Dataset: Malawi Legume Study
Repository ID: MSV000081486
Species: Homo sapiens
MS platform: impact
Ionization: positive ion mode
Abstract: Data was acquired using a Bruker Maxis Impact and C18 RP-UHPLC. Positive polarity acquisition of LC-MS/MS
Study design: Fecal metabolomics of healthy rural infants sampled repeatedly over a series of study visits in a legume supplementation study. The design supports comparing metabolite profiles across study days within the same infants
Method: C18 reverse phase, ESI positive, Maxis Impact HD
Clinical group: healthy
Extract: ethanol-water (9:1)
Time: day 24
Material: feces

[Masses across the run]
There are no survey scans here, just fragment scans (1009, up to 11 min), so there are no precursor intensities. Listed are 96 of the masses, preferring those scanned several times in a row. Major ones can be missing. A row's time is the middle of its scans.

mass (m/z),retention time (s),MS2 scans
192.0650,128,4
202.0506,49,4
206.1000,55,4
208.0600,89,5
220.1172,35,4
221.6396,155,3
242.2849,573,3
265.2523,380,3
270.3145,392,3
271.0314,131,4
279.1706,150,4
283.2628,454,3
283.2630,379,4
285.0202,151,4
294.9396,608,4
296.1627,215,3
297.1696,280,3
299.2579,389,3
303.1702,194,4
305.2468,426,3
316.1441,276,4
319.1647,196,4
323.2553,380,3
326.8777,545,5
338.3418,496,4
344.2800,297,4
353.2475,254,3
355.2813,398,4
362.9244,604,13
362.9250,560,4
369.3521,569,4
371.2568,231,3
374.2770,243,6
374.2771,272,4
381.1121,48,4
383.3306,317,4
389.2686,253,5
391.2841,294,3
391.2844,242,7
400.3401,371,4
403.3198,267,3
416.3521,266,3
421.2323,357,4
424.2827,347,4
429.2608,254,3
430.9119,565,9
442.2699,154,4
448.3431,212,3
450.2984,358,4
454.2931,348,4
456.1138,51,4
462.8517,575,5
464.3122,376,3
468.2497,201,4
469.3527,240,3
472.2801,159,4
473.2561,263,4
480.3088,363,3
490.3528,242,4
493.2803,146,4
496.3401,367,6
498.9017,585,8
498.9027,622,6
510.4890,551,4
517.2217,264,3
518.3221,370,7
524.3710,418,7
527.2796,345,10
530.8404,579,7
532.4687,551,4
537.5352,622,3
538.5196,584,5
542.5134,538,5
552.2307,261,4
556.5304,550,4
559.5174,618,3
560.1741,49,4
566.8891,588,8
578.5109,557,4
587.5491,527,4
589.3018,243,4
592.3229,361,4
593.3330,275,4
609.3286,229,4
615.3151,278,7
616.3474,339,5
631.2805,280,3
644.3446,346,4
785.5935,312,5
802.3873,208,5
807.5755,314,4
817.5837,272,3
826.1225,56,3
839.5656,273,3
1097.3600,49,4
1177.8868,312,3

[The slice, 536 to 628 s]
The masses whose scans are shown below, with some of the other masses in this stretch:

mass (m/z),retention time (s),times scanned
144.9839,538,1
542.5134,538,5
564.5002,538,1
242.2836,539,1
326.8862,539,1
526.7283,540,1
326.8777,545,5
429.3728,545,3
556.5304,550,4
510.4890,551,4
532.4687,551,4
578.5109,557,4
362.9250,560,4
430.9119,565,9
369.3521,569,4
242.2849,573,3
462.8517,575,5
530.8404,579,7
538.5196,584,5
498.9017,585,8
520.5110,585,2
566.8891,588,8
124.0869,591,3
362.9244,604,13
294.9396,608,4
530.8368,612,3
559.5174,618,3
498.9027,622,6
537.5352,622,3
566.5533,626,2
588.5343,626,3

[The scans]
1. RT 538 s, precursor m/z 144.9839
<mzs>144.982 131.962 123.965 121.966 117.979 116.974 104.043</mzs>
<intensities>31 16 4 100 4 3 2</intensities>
Ion formula probably C5H2N2NaS+. A better scan would help confirm this. Some main peaks are unassigned, so the spectrum may be mixed.

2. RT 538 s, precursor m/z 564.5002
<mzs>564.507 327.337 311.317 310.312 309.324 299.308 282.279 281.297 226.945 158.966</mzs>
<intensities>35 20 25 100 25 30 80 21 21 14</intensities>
Tentatively the lipid Cer 33:0;O3 (C33H67NO4, [M+Na]+). This ion alone may not settle the call.
Assigned peaks:
- 310.312 = C20H40NO+
- 282.279 = C18H36NO+

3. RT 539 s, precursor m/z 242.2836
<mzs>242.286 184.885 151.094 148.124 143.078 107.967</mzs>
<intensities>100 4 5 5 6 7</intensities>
Ion formula probably C16H36N+.

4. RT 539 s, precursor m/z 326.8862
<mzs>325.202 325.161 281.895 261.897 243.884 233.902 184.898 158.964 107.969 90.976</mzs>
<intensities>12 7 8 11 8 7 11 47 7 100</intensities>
Reads as inorganic or metal-containing ion. A better scan would help confirm this.

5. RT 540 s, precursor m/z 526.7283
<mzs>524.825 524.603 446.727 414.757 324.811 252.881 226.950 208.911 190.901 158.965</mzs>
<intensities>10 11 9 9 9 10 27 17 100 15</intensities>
Reads as inorganic or metal-containing ion. A better scan would help confirm this.

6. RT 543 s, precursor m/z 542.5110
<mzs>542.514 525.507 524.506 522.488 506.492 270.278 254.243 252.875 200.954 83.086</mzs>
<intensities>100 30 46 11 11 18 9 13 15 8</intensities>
Ion formula C33H68NO4+; adduct and structure open. A better scan would help confirm this.

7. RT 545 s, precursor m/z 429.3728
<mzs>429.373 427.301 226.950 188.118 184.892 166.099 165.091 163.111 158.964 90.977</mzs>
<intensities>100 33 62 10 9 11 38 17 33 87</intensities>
Ion formula probably C29H49O2+.

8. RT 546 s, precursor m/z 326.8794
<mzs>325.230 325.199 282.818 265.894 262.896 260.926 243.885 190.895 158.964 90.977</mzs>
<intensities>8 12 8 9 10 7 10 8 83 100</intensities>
Probably not a sample metabolite as such: salt cluster ion, C2H4O4Cl2F3Na3K+. A better scan would help confirm this.

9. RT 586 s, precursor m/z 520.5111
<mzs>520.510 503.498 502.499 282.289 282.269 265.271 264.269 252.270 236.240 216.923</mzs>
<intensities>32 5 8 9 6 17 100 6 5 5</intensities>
Ion formula C34H66NO2+; adduct and structure open.
Assigned peaks:
- 520.510 = C34H66NO2+ precursor
- 502.499 = C34H64NO+ (H2O lost)
- 264.269 = C18H34N+
- 252.270 = C17H34N+

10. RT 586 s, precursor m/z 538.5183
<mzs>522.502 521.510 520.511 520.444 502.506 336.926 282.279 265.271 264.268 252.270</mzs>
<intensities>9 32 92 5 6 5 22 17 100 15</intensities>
The fragments point to ceramide: Cer 18:1;O2/16:0, C34H67NO3, [M+H]+. Double-bond positions are not determined.
Assigned peaks:
- 520.511 = C34H66NO2+ (H2O lost)
- 282.279 = C18H36NO+
- 264.268 = C18H34N+
- 252.270 = C17H34N+

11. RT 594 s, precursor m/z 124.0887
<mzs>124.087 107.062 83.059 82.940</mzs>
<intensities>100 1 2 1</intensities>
Ion formula C6H10N3+; adduct and structure open.
Assigned peaks:
- 124.087 = C6H10N3+ precursor
- 83.059 = C4H7N2+ (C2H3N lost)

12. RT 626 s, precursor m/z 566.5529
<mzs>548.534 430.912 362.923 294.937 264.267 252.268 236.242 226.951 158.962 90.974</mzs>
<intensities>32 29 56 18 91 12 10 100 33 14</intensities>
Lipid: Cer 18:1;O2/18:0 (C36H71NO3, [M+H]+). Double-bond positions are not determined.
Assigned peaks:
- 264.267 = C18H34N+
- 252.268 = C17H34N+

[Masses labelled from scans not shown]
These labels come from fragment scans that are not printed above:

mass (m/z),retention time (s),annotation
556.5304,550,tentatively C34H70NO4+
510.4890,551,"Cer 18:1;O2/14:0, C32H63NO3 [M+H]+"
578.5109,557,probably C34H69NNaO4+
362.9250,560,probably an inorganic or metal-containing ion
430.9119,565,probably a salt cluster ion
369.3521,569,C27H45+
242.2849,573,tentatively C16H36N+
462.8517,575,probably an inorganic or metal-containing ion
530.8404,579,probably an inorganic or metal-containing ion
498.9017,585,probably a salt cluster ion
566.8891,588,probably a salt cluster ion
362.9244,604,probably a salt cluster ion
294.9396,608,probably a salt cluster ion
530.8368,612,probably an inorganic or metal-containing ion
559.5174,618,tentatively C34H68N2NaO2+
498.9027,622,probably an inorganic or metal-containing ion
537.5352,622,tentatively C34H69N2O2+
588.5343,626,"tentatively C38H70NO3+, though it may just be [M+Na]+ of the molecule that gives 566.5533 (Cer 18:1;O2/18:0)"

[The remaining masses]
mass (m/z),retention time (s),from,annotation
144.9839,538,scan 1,tentatively C5H2N2NaS+ (the spectrum may be mixed)
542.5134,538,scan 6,probably C33H68NO4+
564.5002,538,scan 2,"tentatively Cer 33:0;O3, C33H67NO4 [M+Na]+"
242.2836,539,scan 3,tentatively C16H36N+
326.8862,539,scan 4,probably an inorganic or metal-containing ion
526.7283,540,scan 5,probably an inorganic or metal-containing ion
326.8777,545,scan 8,probably a salt cluster ion
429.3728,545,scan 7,tentatively C29H49O2+
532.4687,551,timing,probably [M+Na]+ of the molecule that gives 510.4890 (Cer 18:1;O2/14:0)
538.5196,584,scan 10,"Cer 18:1;O2/16:0, C34H67NO3 [M+H]+"
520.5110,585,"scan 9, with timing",probably [M+H-H2O]+ of the molecule that gives 538.5196 (Cer 18:1;O2/16:0)
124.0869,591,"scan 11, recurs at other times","C6H10N3+ (perhaps background, or a peak's tail)"
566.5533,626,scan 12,"Cer 18:1;O2/18:0, C36H71NO3 [M+H]+"

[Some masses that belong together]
- At 551 s, 2 masses probably come from one molecule, Cer 18:1;O2/14:0 (C32H63NO3): 510.4890 [M+H]+ and 532.4687 [M+Na]+.
- At 584 s, 2 masses probably come from one molecule, Cer 18:1;O2/16:0 (C34H67NO3): 538.5196 [M+H]+ and 520.5110 [M+H-H2O]+.